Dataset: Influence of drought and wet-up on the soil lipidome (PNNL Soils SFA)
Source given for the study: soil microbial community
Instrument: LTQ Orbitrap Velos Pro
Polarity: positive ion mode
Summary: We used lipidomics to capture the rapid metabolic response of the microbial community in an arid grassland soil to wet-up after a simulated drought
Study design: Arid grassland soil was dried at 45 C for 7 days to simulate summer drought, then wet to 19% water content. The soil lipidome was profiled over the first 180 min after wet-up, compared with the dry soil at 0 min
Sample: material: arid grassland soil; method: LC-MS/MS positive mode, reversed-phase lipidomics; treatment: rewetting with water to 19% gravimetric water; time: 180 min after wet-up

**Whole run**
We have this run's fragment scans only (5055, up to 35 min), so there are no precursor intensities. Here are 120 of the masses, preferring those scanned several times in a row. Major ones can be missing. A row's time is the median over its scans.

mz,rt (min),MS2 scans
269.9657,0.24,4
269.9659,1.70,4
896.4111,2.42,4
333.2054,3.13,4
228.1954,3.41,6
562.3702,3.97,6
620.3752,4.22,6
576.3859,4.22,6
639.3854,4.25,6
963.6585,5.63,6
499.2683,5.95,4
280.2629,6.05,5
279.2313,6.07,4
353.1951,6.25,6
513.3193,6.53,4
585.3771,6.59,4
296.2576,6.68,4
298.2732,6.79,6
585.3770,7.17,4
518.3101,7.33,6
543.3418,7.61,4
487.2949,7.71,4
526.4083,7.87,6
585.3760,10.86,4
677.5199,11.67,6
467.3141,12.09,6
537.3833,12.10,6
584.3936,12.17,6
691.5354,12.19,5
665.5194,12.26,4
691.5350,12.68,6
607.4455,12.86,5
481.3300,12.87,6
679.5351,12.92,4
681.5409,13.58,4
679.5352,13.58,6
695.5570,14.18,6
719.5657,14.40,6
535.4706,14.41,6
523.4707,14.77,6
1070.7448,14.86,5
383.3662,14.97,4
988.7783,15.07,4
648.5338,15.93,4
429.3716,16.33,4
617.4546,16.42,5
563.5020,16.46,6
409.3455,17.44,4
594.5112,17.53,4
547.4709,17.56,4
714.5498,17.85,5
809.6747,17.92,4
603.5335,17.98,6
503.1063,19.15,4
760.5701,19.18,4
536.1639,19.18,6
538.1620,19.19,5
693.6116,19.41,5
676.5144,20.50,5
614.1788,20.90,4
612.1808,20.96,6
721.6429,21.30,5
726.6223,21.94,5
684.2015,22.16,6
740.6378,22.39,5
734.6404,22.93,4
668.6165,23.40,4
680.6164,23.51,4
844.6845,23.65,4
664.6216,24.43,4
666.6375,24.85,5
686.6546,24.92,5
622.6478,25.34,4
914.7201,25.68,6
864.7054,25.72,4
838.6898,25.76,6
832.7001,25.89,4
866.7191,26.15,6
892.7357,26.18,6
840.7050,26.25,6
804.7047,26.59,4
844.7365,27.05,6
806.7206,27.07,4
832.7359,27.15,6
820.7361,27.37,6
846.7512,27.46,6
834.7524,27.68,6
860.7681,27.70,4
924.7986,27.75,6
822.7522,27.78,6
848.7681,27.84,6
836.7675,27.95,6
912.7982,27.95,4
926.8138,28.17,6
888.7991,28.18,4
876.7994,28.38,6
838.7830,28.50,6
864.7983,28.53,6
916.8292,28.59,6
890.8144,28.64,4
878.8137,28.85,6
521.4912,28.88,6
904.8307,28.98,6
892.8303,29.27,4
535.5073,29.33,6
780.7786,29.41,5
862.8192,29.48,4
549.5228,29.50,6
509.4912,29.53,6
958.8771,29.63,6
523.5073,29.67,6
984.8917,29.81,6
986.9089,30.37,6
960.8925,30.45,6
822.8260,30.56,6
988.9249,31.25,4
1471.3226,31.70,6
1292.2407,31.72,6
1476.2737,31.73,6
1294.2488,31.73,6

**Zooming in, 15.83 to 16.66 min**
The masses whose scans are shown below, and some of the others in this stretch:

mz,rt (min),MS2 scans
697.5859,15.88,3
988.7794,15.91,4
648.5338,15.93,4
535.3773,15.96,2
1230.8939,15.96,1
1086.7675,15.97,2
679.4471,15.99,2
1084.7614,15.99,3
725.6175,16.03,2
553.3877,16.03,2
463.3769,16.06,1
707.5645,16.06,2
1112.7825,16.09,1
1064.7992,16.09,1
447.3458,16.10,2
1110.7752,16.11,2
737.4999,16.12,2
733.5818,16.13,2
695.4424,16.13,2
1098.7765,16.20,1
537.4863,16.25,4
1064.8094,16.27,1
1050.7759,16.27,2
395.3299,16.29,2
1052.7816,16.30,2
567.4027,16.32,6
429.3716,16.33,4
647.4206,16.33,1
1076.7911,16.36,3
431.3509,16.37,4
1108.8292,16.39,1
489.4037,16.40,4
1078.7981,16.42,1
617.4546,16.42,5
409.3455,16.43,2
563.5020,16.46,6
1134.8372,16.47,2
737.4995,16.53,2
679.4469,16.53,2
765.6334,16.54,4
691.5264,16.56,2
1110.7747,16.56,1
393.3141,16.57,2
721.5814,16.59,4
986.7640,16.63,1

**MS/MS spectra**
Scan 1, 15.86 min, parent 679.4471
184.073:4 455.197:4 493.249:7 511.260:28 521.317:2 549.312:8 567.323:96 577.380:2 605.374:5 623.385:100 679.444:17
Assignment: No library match. Formula candidates: C42H64O5P+, score 0.32; C32H63N4O11+, score 0.11. Losses from the precursor: C4H8 to 623.385.

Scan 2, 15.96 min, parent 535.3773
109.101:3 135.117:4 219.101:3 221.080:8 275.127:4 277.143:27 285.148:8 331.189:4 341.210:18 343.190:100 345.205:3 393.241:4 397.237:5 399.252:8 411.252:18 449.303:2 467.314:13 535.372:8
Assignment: Tentative composition C35H51O4+. Confidence 0.76. Class: Prenol lipids.
Peak formulas, by exact mass:
135.117 = C10H15+
221.080 = C12H13O4+
277.143 = C16H21O4+
285.148 = C18H21O3+
331.189 = C20H27O4+
341.210 = C22H29O3+
343.190 = C21H27O4+
393.241 = C26H33O3+
397.237 = C25H33O4+
399.252 = C25H35O4+
411.252 = C26H35O4+
467.314 = C30H43O4+
535.372 = C35H51O4+ precursor

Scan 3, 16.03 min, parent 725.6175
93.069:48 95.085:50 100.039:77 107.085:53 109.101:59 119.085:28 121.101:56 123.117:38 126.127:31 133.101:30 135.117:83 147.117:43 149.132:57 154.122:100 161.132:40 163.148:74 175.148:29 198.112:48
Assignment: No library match. Formula candidates: C46H81N2O4+, score 0.29. Fragments with one fitting formula: 163.148 C12H19+, 161.132 C12H17+, 154.122 C9H16NO+, 149.132 C11H17+, 147.117 C11H15+, 135.117 C10H15+, 133.101 C10H13+, 126.127 C8H16N+, 123.117 C9H15+, 121.101 C9H13+, 119.085 C9H11+, 109.101 C8H13+, 107.085 C8H11+, 100.039 C4H6NO2+, 95.085 C7H11+, 93.069 C7H9+.

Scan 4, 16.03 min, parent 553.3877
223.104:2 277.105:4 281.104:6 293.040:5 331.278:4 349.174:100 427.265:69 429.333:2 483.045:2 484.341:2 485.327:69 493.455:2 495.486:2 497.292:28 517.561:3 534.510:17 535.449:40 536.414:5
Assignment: Tentative composition C35H53O5+. A better scan would help confirm this. Much of the strong signal is not assigned to this ion.

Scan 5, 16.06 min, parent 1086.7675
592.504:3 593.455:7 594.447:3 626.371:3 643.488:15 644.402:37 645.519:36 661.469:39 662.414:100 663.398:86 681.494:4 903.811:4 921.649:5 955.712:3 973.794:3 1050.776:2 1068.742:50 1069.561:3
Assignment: Tentative composition C70H104NO8+. Another ion of the same compound would help confirm this. Confidence 0.70.
Peak formulas, by exact mass:
643.488 = C47H63O+
661.469 = C42H63NO5+•
662.414 = C41H58O7+•
1068.742 = C70H100O8+•

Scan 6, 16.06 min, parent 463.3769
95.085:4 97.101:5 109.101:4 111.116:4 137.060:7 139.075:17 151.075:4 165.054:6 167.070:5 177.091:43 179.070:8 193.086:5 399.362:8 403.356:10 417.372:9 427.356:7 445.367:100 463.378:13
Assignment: Ion C29H51O4+, likely [M+H]+ of C29H50O4; structure open. Confidence 0.86.
Structure candidates for C29H50O4 [M+H]+, most likely first:
CC1=C(C)C(=O)C2(CCC(C)(O)CCCC(C)CCCC(C)CCCC(C)C)OC2(C)C1=O 0.12
Alpha-Tocospiro A, CC(=O)C1(O)C(C)=C(C)C(=O)C12CCC(C)(CCCC(C)CCCC(C)CCCC(C)C)O2 0.11
CC1=C(CCC(C)(O)CCCC(C)CCCC(C)CCCC(C)C)C(=O)C2(C)OC2(C)C1=O 0.11
CC(=O)C12OC(C)(CCCC(C)CCCC(C)CCCC(C)C)CCC1(O)C(=O)C(C)=C2C 0.05
CC1=C2CCC(C)(CCCC(C)CCCC(C)CCCC(C)C)OC23OC3(C)C(C)(O)C1=O 0.03
none of these 0.58
Peak formulas, by exact mass:
97.101 = C7H13+
137.060 = C8H9O2+
139.075 = C8H11O2+
151.075 = C9H11O2+
165.054 = C9H9O3+
167.070 = C9H11O3+
177.091 = C11H13O2+
179.070 = C10H11O3+
193.086 = C11H13O3+
399.362 = C28H47O+
403.356 = C27H47O2+
417.372 = C28H49O2+
427.356 = C29H47O2+
445.367 = C29H49O3+
463.378 = C29H51O4+ precursor

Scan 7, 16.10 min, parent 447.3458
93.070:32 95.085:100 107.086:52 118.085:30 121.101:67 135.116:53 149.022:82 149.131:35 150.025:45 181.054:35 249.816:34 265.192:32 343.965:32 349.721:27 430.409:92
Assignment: The ion is C28H47O4+. Confidence 0.93.
Peak formulas, by exact mass:
93.070 = C7H9+
95.085 = C7H11+
107.086 = C8H11+
121.101 = C9H13+
135.116 = C10H15+
149.022 = C8H5O3+
149.131 = C11H17+

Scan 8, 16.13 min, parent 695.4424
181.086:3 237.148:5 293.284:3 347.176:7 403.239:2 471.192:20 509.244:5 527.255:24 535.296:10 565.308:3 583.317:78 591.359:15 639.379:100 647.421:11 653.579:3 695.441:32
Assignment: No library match. Formula candidates: C42H64O6P+, score 0.17. Losses from the precursor: C4H8 to 639.379.

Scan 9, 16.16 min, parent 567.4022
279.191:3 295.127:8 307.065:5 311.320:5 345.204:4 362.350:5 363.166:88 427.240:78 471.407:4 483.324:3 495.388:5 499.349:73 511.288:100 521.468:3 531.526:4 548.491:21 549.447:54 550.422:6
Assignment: Tentative composition C36H55O5+. A better scan would help confirm this. Much of the strong signal is not assigned to this ion.

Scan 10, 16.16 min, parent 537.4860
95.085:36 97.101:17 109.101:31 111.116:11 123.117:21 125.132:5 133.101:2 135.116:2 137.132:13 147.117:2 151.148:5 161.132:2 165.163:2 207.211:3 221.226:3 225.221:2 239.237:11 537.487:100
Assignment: The ion is C34H65O4+. Confidence 0.98. Class: Glycerolipids.
Peak formulas, by exact mass:
95.085 = C7H11+
97.101 = C7H13+
109.101 = C8H13+
111.116 = C8H15+
123.117 = C9H15+
125.132 = C9H17+
133.101 = C10H13+
135.116 = C10H15+
137.132 = C10H17+
147.117 = C11H15+
151.148 = C11H19+
161.132 = C12H17+
165.163 = C12H21+
207.211 = C15H27+
221.226 = C16H29+
225.221 = C15H29O+
239.237 = C16H31O+
537.487 = C34H65O4+ precursor

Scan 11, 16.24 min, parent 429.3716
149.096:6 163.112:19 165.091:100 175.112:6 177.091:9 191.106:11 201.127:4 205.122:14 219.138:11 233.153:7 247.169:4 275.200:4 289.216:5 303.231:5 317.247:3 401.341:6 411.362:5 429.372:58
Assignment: The ion is C29H49O2+. Confidence 0.98.
Peak formulas, by exact mass:
149.096 = C10H13O+
163.112 = C11H15O+
165.091 = C10H13O2+
175.112 = C12H15O+
177.091 = C11H13O2+
191.106 = C12H15O2+
201.127 = C14H17O+
205.122 = C13H17O2+
219.138 = C14H19O2+
233.153 = C15H21O2+
247.169 = C16H23O2+
275.200 = C18H27O2+
289.216 = C19H29O2+
303.231 = C20H31O2+
401.341 = C27H45O2+
411.362 = C29H47O+
429.372 = C29H49O2+ precursor

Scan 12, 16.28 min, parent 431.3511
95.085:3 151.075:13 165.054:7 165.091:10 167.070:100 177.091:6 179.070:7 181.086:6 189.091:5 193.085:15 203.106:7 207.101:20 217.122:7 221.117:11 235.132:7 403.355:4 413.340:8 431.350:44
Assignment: The ion is C28H47O3+. Confidence 0.99.
Peak formulas, by exact mass:
151.075 = C9H11O2+
165.054 = C9H9O3+
165.091 = C10H13O2+
167.070 = C9H11O3+
177.091 = C11H13O2+
179.070 = C10H11O3+
181.086 = C10H13O3+
189.091 = C12H13O2+
193.085 = C11H13O3+
203.106 = C13H15O2+
207.101 = C12H15O3+
217.122 = C14H17O2+
221.117 = C13H17O3+
235.132 = C14H19O3+
413.340 = C28H45O2+
431.350 = C28H47O3+ precursor

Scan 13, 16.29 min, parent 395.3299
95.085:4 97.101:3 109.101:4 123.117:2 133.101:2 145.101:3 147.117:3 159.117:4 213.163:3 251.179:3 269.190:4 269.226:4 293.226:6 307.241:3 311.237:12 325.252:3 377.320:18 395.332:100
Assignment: The ion is C28H43O+. Confidence 1.00. Class: Steroids and steroid derivatives.
Peak formulas, by exact mass:
95.085 = C7H11+
97.101 = C7H13+
109.101 = C8H13+
123.117 = C9H15+
133.101 = C10H13+
145.101 = C11H13+
147.117 = C11H15+
159.117 = C12H15+
213.163 = C16H21+
251.179 = C19H23+
269.190 = C19H25O+
269.226 = C20H29+
293.226 = C22H29+
307.241 = C23H31+
311.237 = C22H31O+
325.252 = C23H33O+
377.320 = C28H41+
395.332 = C28H43O+ precursor

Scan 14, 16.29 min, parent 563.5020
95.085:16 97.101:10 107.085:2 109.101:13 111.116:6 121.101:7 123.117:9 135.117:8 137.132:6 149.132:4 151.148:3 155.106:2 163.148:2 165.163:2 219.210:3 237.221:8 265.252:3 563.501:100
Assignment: The ion is C36H67O4+. Confidence 0.99. Class: Glycerolipids.
Peak formulas, by exact mass:
95.085 = C7H11+
97.101 = C7H13+
107.085 = C8H11+
109.101 = C8H13+
111.116 = C8H15+
121.101 = C9H13+
123.117 = C9H15+
135.117 = C10H15+
137.132 = C10H17+
149.132 = C11H17+
151.148 = C11H19+
155.106 = C9H15O2+
163.148 = C12H19+
165.163 = C12H21+
219.210 = C16H27+
237.221 = C16H29O+
265.252 = C18H33O+
563.501 = C36H67O4+ precursor

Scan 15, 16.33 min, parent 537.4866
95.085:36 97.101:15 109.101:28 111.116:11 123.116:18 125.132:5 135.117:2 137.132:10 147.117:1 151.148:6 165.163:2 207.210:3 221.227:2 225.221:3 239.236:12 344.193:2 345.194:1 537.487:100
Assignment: The ion is C34H65O4+. Confidence 0.98. Class: Glycerolipids.
Peak formulas, by exact mass:
95.085 = C7H11+
97.101 = C7H13+
109.101 = C8H13+
111.116 = C8H15+
123.116 = C9H15+
125.132 = C9H17+
135.117 = C10H15+
137.132 = C10H17+
147.117 = C11H15+
151.148 = C11H19+
165.163 = C12H21+
207.210 = C15H27+
221.227 = C16H29+
225.221 = C15H29O+
239.236 = C16H31O+
537.487 = C34H65O4+ precursor

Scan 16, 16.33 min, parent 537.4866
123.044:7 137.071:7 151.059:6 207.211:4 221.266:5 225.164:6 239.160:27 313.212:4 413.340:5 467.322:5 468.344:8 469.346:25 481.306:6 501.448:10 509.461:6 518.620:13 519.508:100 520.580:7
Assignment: Tentative composition C34H65O4+.

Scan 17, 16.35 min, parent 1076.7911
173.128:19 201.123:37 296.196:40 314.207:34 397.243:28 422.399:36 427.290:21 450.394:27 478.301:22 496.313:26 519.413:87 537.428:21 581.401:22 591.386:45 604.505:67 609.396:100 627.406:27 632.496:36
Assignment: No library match. No formula scored well. Fragments with one fitting formula: 173.128 C8H17N2O2+.

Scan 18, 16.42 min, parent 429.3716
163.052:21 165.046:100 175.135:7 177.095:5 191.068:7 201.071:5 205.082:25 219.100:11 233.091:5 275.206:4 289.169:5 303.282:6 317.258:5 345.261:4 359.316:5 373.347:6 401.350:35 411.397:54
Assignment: The ion is C29H49O2+. A better scan would help confirm this. Much of the strong signal is not assigned to this ion.

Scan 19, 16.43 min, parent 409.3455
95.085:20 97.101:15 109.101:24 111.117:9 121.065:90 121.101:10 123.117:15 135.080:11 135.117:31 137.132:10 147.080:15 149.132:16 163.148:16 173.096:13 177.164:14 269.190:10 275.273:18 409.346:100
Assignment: The ion is C29H45O+. Confidence 0.98.
Peak formulas, by exact mass:
95.085 = C7H11+
97.101 = C7H13+
109.101 = C8H13+
111.117 = C8H15+
121.065 = C8H9O+
121.101 = C9H13+
123.117 = C9H15+
135.080 = C9H11O+
135.117 = C10H15+
137.132 = C10H17+
147.080 = C10H11O+
149.132 = C11H17+
163.148 = C12H19+
173.096 = C12H13O+
177.164 = C13H21+
269.190 = C19H25O+
275.273 = C20H35+
409.346 = C29H45O+ precursor

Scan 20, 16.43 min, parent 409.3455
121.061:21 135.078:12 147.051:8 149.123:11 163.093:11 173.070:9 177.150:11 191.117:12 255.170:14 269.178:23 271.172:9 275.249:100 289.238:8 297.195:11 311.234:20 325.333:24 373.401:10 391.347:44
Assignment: The ion is C29H45O+. A better scan would help confirm this. Much of the strong signal is not assigned to this ion.

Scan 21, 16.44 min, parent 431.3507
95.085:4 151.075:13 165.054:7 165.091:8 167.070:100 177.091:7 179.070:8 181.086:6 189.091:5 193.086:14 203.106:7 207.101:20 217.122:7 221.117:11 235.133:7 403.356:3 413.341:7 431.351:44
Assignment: The ion is C28H47O3+. Confidence 0.99.
Peak formulas, by exact mass:
151.075 = C9H11O2+
165.054 = C9H9O3+
165.091 = C10H13O2+
167.070 = C9H11O3+
177.091 = C11H13O2+
179.070 = C10H11O3+
181.086 = C10H13O3+
189.091 = C12H13O2+
193.086 = C11H13O3+
203.106 = C13H15O2+
207.101 = C12H15O3+
217.122 = C14H17O2+
221.117 = C13H17O3+
235.133 = C14H19O3+
413.341 = C28H45O2+
431.351 = C28H47O3+ precursor

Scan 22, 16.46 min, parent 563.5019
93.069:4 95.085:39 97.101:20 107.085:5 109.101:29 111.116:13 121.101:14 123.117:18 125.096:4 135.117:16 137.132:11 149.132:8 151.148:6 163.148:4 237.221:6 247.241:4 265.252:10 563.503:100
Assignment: The ion is C36H67O4+. Confidence 0.99. Class: Glycerolipids.
Peak formulas, by exact mass:
93.069 = C7H9+
95.085 = C7H11+
97.101 = C7H13+
107.085 = C8H11+
109.101 = C8H13+
111.116 = C8H15+
121.101 = C9H13+
123.117 = C9H15+
125.096 = C8H13O+
135.117 = C10H15+
137.132 = C10H17+
149.132 = C11H17+
151.148 = C11H19+
163.148 = C12H19+
237.221 = C16H29O+
247.241 = C18H31+
265.252 = C18H33O+
563.503 = C36H67O4+ precursor

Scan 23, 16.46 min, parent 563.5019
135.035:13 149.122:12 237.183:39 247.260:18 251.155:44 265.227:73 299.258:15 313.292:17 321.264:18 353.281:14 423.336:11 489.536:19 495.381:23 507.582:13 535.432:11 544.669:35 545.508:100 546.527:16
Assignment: The ion is C36H67O4+. A better scan would help confirm this.

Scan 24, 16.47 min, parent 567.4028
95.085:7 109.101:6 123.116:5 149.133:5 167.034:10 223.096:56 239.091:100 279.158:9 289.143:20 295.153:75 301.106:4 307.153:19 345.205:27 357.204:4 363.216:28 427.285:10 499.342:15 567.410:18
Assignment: Tentatively Furoadhyperforin B, CCC(C)C(=O)C12C(=O)C3=C(OC(C(C)(C)O)C3)C(CC=C(C)C)(CC(CC=C(C)C)C1(C)CCC=C(C)C)C2=O or a related isomer (C36H54O5, [M+H]+). Confidence 0.52. Class: Prenol lipids.
Peak formulas, by exact mass:
95.085 = C7H11+
109.101 = C8H13+
123.116 = C9H15+
149.133 = C11H17+
167.034 = C8H7O4+
223.096 = C12H15O4+
239.091 = C12H15O5+
279.158 = C16H23O4+
289.143 = C17H21O4+
295.153 = C16H23O5+
301.106 = C17H17O5+
307.153 = C17H23O5+
345.205 = C21H29O4+
357.204 = C22H29O4+
363.216 = C21H31O5+
427.285 = C27H39O4+
499.342 = C31H47O5+

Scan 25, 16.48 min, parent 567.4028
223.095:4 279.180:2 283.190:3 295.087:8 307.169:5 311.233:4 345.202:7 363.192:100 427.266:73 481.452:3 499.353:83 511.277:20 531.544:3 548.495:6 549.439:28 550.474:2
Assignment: The ion is C36H55O5+. A better scan would help confirm this. Much of the strong signal is not assigned to this ion.

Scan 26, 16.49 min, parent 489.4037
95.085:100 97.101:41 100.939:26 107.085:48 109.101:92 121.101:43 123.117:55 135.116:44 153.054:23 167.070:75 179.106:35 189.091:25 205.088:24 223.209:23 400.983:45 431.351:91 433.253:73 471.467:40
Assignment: Tentative composition C30H53N2O3+. A better scan would help confirm this. Confidence 0.80.
Peak formulas, by exact mass:
95.085 = C7H11+
97.101 = C7H13+
107.085 = C8H11+
109.101 = C8H13+
121.101 = C9H13+
123.117 = C9H15+
135.116 = C10H15+
153.054 = C8H9O3+
167.070 = C9H11O3+
179.106 = C11H15O2+
189.091 = C12H13O2+
431.351 = C28H47O3+

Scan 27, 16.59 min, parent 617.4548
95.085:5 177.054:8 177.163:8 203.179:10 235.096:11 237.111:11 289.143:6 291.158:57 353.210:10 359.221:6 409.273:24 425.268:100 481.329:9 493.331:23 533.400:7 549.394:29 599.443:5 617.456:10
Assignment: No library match. Formula candidates: C41H61O4+, score 0.89. The first would be C41H60O4 as [M+H]+. If C41H61O4+: assigned ions: 599.443 C41H59O3+, 549.394 C36H53O4+, 493.331 C32H45O4+, 481.329 C31H45O4+, 425.268 C27H37O4+, 409.273 C27H37O3+, 359.221 C22H31O4+, 353.210 C23H29O3+, 291.158 C17H23O4+, 289.143 C17H21O4+, 237.111 C13H17O4+, 235.096 C13H15O4+, 203.179 C15H23+, 177.163 C13H21+, 177.054 C10H9O3+, 95.085 C7H11+. Losses from the precursor: C5H8 to 549.394.

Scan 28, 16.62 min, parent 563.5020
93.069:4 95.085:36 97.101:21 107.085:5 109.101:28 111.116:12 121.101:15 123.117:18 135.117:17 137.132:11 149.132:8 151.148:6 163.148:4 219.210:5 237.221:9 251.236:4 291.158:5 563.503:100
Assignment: The ion is C36H67O4+. Confidence 0.99. Class: Glycerolipids.
Peak formulas, by exact mass:
93.069 = C7H9+
95.085 = C7H11+
97.101 = C7H13+
107.085 = C8H11+
109.101 = C8H13+
111.116 = C8H15+
121.101 = C9H13+
123.117 = C9H15+
135.117 = C10H15+
137.132 = C10H17+
149.132 = C11H17+
151.148 = C11H19+
163.148 = C12H19+
219.210 = C16H27+
237.221 = C16H29O+
251.236 = C17H31O+
563.503 = C36H67O4+ precursor

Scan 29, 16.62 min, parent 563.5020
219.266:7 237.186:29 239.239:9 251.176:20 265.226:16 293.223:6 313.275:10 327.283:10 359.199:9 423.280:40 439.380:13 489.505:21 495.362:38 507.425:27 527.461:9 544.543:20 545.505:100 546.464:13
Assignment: The ion is C36H67O4+. A better scan would help confirm this.

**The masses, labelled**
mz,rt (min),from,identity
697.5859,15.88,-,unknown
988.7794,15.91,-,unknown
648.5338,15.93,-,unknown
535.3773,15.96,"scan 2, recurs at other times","tentatively C35H51O4+ (perhaps background, or a peak's tail)"
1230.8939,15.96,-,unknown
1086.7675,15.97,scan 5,tentatively C70H104NO8+
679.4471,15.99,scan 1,unknown
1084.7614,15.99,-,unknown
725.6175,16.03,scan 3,unknown
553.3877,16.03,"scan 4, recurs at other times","tentatively C35H53O5+ (the spectrum may be mixed) (perhaps background, or a peak's tail)"
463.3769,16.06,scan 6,probably C29H50O4 [M+H]+
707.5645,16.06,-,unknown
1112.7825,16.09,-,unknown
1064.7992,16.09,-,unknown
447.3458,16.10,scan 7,C28H47O4+
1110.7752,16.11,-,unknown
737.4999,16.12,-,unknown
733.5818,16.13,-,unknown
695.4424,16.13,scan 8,unknown
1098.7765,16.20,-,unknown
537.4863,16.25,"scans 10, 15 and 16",C34H65O4+
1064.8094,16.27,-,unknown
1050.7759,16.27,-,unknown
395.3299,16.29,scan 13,C28H43O+
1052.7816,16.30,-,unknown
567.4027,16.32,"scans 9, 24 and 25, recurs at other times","tentatively Furoadhyperforin B or an isomer, C36H54O5 [M+H]+ (perhaps background, or a peak's tail)"
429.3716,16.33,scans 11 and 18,C29H49O2+
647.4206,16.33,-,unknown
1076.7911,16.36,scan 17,unknown
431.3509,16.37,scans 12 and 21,C28H47O3+
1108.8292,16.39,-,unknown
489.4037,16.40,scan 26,tentatively C30H53N2O3+
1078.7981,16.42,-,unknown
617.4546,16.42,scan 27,unknown
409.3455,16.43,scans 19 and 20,C29H45O+
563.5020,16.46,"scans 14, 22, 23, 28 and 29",C36H67O4+
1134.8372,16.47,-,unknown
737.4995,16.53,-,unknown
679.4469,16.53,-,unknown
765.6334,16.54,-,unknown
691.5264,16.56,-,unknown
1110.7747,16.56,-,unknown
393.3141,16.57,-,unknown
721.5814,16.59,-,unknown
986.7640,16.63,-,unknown